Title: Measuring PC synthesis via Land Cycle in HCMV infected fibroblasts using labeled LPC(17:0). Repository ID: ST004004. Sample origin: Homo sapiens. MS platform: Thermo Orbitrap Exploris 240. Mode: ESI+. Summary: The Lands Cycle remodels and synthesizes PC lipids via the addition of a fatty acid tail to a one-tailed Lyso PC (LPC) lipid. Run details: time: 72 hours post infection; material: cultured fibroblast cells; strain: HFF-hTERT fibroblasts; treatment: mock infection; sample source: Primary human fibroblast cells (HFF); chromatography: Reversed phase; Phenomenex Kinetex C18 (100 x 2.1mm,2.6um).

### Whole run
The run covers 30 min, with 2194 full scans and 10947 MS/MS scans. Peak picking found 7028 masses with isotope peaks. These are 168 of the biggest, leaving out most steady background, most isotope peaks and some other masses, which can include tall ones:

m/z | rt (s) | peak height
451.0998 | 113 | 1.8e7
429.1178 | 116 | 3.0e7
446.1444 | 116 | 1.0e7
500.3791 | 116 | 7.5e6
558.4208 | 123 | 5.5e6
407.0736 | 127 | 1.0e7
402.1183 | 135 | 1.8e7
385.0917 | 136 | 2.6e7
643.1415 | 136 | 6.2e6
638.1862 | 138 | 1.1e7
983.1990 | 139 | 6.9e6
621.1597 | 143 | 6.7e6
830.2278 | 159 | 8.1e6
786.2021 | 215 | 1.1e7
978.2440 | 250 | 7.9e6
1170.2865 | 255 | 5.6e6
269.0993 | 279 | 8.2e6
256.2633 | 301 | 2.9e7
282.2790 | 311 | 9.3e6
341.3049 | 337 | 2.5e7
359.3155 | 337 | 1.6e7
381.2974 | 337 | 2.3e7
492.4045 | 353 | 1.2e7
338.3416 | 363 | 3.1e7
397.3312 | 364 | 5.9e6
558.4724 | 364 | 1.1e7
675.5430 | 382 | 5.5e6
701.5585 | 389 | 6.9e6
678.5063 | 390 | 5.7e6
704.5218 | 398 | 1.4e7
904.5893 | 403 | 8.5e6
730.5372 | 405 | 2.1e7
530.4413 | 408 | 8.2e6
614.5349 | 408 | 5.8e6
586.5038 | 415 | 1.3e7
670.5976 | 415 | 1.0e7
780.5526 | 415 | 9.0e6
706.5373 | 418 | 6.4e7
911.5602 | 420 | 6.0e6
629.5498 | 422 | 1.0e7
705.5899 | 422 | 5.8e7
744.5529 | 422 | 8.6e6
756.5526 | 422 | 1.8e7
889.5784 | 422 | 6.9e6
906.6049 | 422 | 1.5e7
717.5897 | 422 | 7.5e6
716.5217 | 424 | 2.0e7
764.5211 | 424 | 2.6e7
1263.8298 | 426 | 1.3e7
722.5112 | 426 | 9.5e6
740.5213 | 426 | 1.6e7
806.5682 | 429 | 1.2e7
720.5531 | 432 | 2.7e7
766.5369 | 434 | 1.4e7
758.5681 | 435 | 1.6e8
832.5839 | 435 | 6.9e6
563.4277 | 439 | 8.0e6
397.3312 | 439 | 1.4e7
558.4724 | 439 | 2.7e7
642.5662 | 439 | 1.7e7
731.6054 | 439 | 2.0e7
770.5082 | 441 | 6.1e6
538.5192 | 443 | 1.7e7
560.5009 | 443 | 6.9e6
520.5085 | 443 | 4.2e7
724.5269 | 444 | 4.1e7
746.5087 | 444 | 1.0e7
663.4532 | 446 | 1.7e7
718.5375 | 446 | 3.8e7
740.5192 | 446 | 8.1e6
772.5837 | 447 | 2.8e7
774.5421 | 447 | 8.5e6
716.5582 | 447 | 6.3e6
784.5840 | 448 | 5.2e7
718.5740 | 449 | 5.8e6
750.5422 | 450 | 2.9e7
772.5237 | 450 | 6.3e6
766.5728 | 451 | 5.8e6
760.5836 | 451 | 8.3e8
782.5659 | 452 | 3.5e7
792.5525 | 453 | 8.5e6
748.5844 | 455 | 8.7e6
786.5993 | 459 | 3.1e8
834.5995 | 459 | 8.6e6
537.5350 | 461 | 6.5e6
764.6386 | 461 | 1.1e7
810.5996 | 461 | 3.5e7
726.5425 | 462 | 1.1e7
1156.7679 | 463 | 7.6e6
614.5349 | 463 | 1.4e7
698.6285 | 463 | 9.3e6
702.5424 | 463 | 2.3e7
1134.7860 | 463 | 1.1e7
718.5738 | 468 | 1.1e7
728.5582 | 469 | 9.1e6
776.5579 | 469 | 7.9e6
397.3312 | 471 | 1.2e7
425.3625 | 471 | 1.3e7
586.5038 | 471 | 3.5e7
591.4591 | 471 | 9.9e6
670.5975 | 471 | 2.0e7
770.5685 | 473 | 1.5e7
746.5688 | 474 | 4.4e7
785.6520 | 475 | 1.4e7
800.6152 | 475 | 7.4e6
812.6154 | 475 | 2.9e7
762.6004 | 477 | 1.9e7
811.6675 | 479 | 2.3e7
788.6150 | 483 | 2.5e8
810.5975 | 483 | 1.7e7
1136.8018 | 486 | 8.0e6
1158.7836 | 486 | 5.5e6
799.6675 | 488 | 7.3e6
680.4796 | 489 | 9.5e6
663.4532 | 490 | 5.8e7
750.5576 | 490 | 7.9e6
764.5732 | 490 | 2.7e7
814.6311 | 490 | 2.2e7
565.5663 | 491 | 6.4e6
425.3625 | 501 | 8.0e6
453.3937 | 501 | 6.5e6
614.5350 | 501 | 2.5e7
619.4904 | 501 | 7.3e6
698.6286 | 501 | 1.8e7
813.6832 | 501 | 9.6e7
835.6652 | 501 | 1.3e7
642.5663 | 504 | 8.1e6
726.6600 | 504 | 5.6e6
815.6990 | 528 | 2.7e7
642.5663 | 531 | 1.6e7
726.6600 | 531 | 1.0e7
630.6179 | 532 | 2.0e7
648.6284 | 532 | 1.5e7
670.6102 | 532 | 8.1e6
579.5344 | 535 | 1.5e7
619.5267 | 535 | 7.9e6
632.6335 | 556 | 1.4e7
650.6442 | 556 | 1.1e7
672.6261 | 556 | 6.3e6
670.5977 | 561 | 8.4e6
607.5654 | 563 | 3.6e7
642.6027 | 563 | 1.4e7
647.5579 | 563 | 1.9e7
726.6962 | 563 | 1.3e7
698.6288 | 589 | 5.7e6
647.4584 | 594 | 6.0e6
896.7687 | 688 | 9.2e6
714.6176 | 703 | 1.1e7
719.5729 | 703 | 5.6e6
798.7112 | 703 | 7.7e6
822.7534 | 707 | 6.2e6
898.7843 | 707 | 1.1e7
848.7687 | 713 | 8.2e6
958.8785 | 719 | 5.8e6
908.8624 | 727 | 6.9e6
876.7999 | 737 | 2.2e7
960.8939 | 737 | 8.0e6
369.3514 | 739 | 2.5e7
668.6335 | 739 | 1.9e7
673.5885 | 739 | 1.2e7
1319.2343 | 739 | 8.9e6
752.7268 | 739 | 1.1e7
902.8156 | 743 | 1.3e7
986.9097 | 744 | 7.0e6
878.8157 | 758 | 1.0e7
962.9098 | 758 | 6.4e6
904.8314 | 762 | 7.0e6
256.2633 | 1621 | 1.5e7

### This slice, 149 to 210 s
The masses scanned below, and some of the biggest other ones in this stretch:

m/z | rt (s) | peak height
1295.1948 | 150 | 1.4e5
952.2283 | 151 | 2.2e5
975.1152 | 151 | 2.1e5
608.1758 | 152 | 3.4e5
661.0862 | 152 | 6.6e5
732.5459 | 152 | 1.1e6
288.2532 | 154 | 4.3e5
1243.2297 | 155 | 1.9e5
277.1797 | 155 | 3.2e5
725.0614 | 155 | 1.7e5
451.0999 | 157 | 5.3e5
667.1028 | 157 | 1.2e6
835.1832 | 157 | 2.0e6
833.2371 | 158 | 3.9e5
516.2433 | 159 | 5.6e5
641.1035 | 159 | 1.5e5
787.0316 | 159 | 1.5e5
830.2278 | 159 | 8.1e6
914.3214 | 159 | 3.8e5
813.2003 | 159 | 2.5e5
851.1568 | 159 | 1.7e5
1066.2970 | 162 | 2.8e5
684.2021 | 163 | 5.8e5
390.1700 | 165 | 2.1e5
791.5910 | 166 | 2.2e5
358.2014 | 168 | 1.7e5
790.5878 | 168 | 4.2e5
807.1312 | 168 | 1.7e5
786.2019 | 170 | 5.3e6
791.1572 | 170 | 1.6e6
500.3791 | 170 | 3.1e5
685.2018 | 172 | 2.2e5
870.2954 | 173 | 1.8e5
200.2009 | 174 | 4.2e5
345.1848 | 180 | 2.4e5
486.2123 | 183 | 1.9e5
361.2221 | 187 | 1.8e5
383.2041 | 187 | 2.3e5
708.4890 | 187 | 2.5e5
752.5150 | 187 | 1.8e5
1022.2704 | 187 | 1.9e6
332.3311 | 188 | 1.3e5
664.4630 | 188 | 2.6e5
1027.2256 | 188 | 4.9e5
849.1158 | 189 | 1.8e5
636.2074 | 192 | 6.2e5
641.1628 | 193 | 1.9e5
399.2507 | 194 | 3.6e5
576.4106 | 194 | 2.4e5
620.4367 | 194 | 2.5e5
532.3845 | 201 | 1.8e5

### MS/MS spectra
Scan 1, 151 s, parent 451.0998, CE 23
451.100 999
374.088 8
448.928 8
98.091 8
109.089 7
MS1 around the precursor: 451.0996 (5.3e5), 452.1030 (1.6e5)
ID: Tentative composition C22H20NaO9+. Another ion of the same compound would help confirm this.

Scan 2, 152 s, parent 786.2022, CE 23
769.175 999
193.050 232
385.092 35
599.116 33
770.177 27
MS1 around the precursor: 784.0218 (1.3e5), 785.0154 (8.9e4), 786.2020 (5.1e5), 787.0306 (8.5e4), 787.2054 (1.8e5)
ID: Likely O=C1OCCOC(=O)c2ccc(cc2)C(=O)OCCOC(=O)c2ccc(cc2)C(=O)OCCOC(=O)c2ccc(cc2)C(=O)OCCOC(=O)c2ccc1cc2 (C40H32O16, [M+NH4]+).
Candidates for C40H32O16 [M+NH4]+, with the chance of each: O=C1OCCOC(=O)c2ccc(cc2)C(=O)OCCOC(=O)c2ccc(cc2)C(=O)OCCOC(=O)c2ccc(cc2)C(=O)OCCOC(=O)c2ccc1cc2 72%; something else 28%
Assigned peaks: 193.050: C10H9O4+; 769.175: C40H33O16+ (NH3 lost)

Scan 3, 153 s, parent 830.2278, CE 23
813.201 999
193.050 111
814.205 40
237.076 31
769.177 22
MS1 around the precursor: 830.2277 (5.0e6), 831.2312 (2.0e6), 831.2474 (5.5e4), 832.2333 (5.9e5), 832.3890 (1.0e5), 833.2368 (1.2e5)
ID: Tentatively O=C1OCCOCCOC(=O)c2ccc(cc2)C(=O)OCCOC(=O)c2ccc(cc2)C(=O)OCCOC(=O)c2ccc(cc2)C(=O)OCCOC(=O)c2ccc1cc2 (C42H36O17, [M+NH4]+).
Candidates for C42H36O17 [M+NH4]+, with the chance of each: O=C1OCCOCCOC(=O)c2ccc(cc2)C(=O)OCCOC(=O)c2ccc(cc2)C(=O)OCCOC(=O)c2ccc(cc2)C(=O)OCCOC(=O)c2ccc1cc2 54%; something else 46%
Assigned peaks: 193.050: C10H9O4+; 813.201: C42H37O17+ (NH3 lost)

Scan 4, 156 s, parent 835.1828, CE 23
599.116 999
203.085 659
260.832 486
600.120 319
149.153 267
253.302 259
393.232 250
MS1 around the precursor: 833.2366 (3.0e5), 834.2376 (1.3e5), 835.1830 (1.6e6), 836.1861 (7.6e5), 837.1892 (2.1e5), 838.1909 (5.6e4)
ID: Appears at about the same time as scan 3, and the two masses fit one molecule, C42H36O17, as [M+NH4]+ there and [M+Na]+ here. That would make the ion C42H36NaO17+.
Assigned peaks: 203.085: C16H11+; 599.116: C30H24NaO12+

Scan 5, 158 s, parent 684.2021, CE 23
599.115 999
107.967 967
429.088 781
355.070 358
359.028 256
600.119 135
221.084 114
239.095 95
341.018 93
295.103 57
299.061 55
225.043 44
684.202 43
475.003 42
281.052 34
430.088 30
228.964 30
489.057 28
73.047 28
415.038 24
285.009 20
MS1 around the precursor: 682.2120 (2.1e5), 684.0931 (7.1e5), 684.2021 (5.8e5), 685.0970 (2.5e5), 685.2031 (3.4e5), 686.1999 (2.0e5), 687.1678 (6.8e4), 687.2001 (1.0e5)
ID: Likely siloxane background ion. A better scan would help confirm this. The spectrum may be mixed.

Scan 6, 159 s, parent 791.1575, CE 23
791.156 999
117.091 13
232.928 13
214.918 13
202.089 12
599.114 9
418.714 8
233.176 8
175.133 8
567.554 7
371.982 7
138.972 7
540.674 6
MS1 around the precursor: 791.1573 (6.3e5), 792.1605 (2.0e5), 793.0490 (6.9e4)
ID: Comes out with scan 2, and the two masses fit one molecule, C40H32O16, as [M+NH4]+ there and [M+Na]+ here. The ion is then C40H32NaO16+.

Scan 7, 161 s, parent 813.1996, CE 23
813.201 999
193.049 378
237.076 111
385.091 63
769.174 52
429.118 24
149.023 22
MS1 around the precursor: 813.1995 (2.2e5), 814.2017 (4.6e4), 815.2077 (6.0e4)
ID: Comes out with scan 3, and together they fit one molecule, C42H36O17, as [M+NH4]+ there and [M+H]+ here. So this ion is probably C42H37O17+.
Candidates, with the chance of each: O=C1OCCOCCOC(=O)c2ccc(cc2)C(=O)OCCOC(=O)c2ccc(cc2)C(=O)OCCOC(=O)c2ccc(cc2)C(=O)OCCOC(=O)c2ccc1cc2 as [M+H]+ 33%; O=C(OCCO)c1ccc(C(=O)OCCOC(=O)c2ccc(C(=O)OCCOC(=O)c3ccc(C(=O)OCCOC(=O)c4ccc(C(=O)OCCO)cc4)cc3)cc2)cc1 as [M+H-H2O]+ 5%; something else 62%
Assigned peaks: 149.023: C8H5O3+; 193.049: C10H9O4+; 237.076: C12H13O5+; 385.091: C20H17O8+; 429.118: C22H21O9+; 769.174: C40H33O16+ (C2H4O lost); 813.201: precursor

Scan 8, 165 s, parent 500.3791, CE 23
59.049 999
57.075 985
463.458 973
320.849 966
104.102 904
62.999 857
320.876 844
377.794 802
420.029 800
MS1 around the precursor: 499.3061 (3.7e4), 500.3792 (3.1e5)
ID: Ion formula C24H54NO9+; adduct and structure open. A better scan would help confirm this. Some main peaks are unassigned, so the spectrum may be mixed.

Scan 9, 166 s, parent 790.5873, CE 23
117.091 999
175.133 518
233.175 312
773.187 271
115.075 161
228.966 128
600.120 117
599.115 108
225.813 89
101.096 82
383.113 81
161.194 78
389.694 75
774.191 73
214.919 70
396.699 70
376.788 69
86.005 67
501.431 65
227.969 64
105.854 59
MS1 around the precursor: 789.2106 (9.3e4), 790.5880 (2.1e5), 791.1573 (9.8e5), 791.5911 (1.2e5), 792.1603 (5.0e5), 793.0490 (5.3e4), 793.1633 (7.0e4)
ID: Tentatively CC(O)COC(C)COC(C)COC(C)COC(C)COC(C)COC(C)COC(C)COC(C)COC(C)COC(C)COC(C)COC(C)CO (C39H80O14, [M+NH4]+). The spectrum may be mixed.
Candidates for C39H80O14 [M+NH4]+, with the chance of each: CC(O)COC(C)COC(C)COC(C)COC(C)COC(C)COC(C)COC(C)COC(C)COC(C)COC(C)COC(C)COC(C)CO 66%; something else 34%
Assigned peaks: 101.096: C6H13O+; 115.075: C6H11O2+; 117.091: C6H13O2+; 175.133: C9H19O3+; 233.175: C12H25O4+

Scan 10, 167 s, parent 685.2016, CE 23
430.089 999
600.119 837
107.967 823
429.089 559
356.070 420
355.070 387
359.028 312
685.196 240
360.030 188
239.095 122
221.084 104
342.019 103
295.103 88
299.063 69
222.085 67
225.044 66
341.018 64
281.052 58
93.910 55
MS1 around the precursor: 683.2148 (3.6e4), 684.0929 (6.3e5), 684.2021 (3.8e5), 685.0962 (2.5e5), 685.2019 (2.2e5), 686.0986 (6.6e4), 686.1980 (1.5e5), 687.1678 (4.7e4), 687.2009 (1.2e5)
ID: Likely siloxane background ion. The spectrum may be mixed.

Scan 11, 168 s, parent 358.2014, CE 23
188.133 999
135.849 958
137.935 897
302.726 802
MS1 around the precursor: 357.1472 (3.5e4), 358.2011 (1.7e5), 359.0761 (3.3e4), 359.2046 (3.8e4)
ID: Tentative composition C21H28NO4+. A better scan would help confirm this.

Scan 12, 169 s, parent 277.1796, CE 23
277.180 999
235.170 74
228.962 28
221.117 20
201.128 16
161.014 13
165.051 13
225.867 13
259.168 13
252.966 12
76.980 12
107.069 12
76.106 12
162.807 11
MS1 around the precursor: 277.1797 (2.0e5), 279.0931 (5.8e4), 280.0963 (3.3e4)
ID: Ion formula C17H25O3+; adduct and structure open.

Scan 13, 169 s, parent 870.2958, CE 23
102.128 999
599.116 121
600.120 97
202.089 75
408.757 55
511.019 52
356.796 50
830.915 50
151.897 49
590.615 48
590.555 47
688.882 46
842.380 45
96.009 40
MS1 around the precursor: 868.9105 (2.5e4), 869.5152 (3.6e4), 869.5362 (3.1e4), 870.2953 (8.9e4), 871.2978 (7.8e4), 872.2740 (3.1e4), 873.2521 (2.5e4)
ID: Tentative composition C46H48NO16+. Another ion of the same compound would help confirm this.
Assigned peaks: 102.128: C6H16N+

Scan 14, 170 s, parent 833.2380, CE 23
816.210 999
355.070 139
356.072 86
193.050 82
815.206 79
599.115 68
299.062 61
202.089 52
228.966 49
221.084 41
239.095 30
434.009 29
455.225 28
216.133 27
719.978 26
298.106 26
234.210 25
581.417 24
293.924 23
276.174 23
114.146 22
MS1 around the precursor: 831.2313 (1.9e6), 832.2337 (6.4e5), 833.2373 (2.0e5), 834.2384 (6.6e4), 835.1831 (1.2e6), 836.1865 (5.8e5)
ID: Likely siloxane background ion. A better scan would help confirm this.

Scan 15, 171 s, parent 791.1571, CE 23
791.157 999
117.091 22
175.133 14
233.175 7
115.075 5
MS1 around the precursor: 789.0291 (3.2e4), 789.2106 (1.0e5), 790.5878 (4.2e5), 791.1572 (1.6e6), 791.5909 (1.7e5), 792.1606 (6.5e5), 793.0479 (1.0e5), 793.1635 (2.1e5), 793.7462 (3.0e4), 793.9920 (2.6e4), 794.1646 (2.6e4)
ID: This mass peaks at the same time as that of scan 2, and together they fit one molecule, C40H32O16, as [M+NH4]+ there and [M+Na]+ here. Going by this scan only: Tentatively O=C1OCCOC(=O)c2ccc(cc2)C(=O)OCCOC(=O)c2ccc1cc2 (C20H16O8, [2M+Na]+). Another ion of the same compound would help confirm this.
Assigned peaks: 115.075: C6H11O2+; 117.091: C6H13O2+; 791.157: precursor

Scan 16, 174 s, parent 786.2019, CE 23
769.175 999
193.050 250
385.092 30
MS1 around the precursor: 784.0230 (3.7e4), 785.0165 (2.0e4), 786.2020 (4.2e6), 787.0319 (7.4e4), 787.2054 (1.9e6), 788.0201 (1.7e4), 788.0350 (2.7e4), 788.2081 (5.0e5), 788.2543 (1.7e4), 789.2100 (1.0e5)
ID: Likely O=C1OCCOC(=O)c2ccc(cc2)C(=O)OCCOC(=O)c2ccc(cc2)C(=O)OCCOC(=O)c2ccc(cc2)C(=O)OCCOC(=O)c2ccc1cc2 (C40H32O16, [M+NH4]+).
Candidates for C40H32O16 [M+NH4]+, with the chance of each: O=C1OCCOC(=O)c2ccc(cc2)C(=O)OCCOC(=O)c2ccc(cc2)C(=O)OCCOC(=O)c2ccc(cc2)C(=O)OCCOC(=O)c2ccc1cc2 72%; something else 28%
Assigned peaks: 193.050: C10H9O4+; 769.175: C40H33O16+ (NH3 lost)

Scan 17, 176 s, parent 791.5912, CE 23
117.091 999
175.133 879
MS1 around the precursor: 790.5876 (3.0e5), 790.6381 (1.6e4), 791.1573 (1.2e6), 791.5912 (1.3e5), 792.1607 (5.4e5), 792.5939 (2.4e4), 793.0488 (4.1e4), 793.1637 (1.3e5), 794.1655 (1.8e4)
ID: Tentatively CC(O)COC(C)COC(C)COC(C)COC(C)COC(C)COC(C)COC(C)COC(C)COC(C)COC(C)COC(C)COC(C)CO (C39H80O14, [M+NH4]+). The selected precursor is its M+1 isotope peak. The spectrum may be mixed.

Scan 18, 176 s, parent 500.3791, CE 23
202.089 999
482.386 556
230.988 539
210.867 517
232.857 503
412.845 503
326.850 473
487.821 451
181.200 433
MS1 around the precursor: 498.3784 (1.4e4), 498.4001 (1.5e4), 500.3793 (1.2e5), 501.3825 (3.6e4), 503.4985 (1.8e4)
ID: Ion formula C24H54NO9+; adduct and structure open. A better scan would help confirm this. Some main peaks are unassigned, so the spectrum may be mixed.

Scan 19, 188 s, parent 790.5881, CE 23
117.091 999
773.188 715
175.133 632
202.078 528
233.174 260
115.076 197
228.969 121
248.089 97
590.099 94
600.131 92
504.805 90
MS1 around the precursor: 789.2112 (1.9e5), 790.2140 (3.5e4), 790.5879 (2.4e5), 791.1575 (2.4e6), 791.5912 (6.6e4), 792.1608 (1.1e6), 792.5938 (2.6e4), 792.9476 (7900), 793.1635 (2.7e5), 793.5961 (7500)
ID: C39H84NO14+; most likely C39H80O14 as [M+NH4]+. No structure assigned. Likely class: Organooxygen compounds. The spectrum may be mixed.
Candidates for C39H80O14 [M+NH4]+, with the chance of each: CC(O)COC(C)COC(C)COC(C)COC(C)COC(C)COC(C)COC(C)COC(C)COC(C)COC(C)COC(C)COC(C)CO 40%; something else 60%
Assigned peaks: 115.076: C6H11O2+; 117.091: C6H13O2+; 175.133: C9H19O3+; 202.078: C16H10+•; 233.174: C12H25O4+

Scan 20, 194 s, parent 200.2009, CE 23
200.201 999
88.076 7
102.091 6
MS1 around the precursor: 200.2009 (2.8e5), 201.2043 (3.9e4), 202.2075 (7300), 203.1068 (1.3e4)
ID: [M+H]+ of C12H25NO; a weak lead is Dodecanamide, CCCCCCCCCCCC(N)=O or something close to it.
Assigned peaks: 88.076: C4H10NO+; 102.091: C5H12NO+ (C7H14 lost); 200.201: precursor

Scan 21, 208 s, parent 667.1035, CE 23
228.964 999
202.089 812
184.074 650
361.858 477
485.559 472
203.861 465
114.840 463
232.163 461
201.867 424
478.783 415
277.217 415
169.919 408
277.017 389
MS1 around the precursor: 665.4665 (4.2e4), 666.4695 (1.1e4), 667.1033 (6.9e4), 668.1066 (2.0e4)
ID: Likely inorganic or metal-containing ion.

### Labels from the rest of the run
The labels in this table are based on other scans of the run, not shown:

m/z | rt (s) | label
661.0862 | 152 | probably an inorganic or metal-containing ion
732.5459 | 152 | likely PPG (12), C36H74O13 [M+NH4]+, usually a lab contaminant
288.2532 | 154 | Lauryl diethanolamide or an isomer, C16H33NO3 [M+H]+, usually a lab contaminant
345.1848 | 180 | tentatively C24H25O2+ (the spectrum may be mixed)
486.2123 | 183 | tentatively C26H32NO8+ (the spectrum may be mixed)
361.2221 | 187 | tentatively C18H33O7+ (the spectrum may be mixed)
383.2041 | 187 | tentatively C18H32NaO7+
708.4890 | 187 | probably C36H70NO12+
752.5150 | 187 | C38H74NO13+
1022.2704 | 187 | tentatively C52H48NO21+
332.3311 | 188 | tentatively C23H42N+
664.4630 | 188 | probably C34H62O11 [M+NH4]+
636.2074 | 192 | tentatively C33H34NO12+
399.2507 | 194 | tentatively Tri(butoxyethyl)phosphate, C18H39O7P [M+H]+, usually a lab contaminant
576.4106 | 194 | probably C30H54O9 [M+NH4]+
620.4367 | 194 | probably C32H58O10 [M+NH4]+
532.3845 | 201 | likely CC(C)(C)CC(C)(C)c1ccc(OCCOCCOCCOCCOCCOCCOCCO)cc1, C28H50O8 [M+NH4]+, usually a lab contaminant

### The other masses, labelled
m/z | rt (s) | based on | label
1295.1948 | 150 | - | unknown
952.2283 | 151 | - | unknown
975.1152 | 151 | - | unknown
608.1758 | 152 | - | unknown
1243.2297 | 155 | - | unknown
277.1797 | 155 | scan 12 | probably C17H25O3+
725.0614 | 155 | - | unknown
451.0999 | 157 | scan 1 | tentatively C22H20NaO9+
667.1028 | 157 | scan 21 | probably an inorganic or metal-containing ion
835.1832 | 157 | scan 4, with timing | probably [M+Na]+ of the molecule that gives 830.2278 (C42H36O17), usually a lab contaminant
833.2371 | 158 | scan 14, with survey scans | probably an isotope peak of 830.2278
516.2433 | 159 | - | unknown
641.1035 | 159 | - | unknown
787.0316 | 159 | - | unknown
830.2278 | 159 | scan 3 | tentatively O=C1OCCOCCOC(=O)c2ccc(cc2)C(=O)OCCOC(=O)c2ccc(cc2)C(=O)OCCOC(=O)c2ccc(cc2)C(=O)OCCOC(=O)c2ccc1cc2, C42H36O17 [M+NH4]+, usually a lab contaminant
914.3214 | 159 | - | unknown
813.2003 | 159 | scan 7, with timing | probably [M+H]+ of the molecule that gives 830.2278 (C42H36O17), usually a lab contaminant
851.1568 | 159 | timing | probably [M+K]+ of the molecule that gives 830.2278 (C42H36O17), usually a lab contaminant
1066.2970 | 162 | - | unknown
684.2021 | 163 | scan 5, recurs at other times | probably a siloxane background ion (perhaps background, or a peak's tail)
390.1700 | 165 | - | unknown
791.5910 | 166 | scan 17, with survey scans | probably an isotope peak of 790.5878
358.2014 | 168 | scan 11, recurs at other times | tentatively C21H28NO4+ (perhaps background, or a peak's tail)
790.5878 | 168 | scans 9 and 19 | tentatively CC(O)COC(C)COC(C)COC(C)COC(C)COC(C)COC(C)COC(C)COC(C)COC(C)COC(C)COC(C)COC(C)CO, C39H80O14 [M+NH4]+ (the spectrum may be mixed), usually a lab contaminant
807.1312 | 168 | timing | probably [M+K]+ of the molecule that gives 786.2019 (C40H32O16), usually a lab contaminant
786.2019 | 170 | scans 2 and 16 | likely O=C1OCCOC(=O)c2ccc(cc2)C(=O)OCCOC(=O)c2ccc(cc2)C(=O)OCCOC(=O)c2ccc(cc2)C(=O)OCCOC(=O)c2ccc1cc2, C40H32O16 [M+NH4]+, usually a lab contaminant
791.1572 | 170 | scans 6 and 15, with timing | tentatively O=C1OCCOC(=O)c2ccc(cc2)C(=O)OCCOC(=O)c2ccc1cc2, C20H16O8 [2M+Na]+, usually a lab contaminant, though it may just be [M+Na]+ of the molecule that gives 786.2019 (C40H32O16), usually a lab contaminant
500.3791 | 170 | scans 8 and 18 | probably C24H54NO9+ (the spectrum may be mixed)
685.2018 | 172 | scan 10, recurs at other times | probably a siloxane background ion (perhaps background, or a peak's tail)
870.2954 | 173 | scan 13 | tentatively C46H48NO16+
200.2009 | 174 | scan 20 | tentatively Dodecanamide or an isomer, C12H25NO [M+H]+, usually a lab contaminant
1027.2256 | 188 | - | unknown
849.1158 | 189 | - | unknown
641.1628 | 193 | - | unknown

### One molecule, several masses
- At 159 s, 4 masses probably come from one molecule, tentatively O=C1OCCOCCOC(=O)c2ccc(cc2)C(=O)OCCOC(=O)c2ccc(cc2)C(=O)OCCOC(=O)c2ccc(cc2)C(=O)OCCOC(=O)c2ccc1cc2 (C42H36O17), usually a lab contaminant: 830.2278 [M+NH4]+, 813.2003 [M+H]+, 835.1832 [M+Na]+ and 851.1568 [M+K]+.
- At 170 s, 2 masses probably come from one molecule, likely O=C1OCCOC(=O)c2ccc(cc2)C(=O)OCCOC(=O)c2ccc(cc2)C(=O)OCCOC(=O)c2ccc(cc2)C(=O)OCCOC(=O)c2ccc1cc2 (C40H32O16), usually a lab contaminant: 786.2019 [M+NH4]+ and 807.1312 [M+K]+.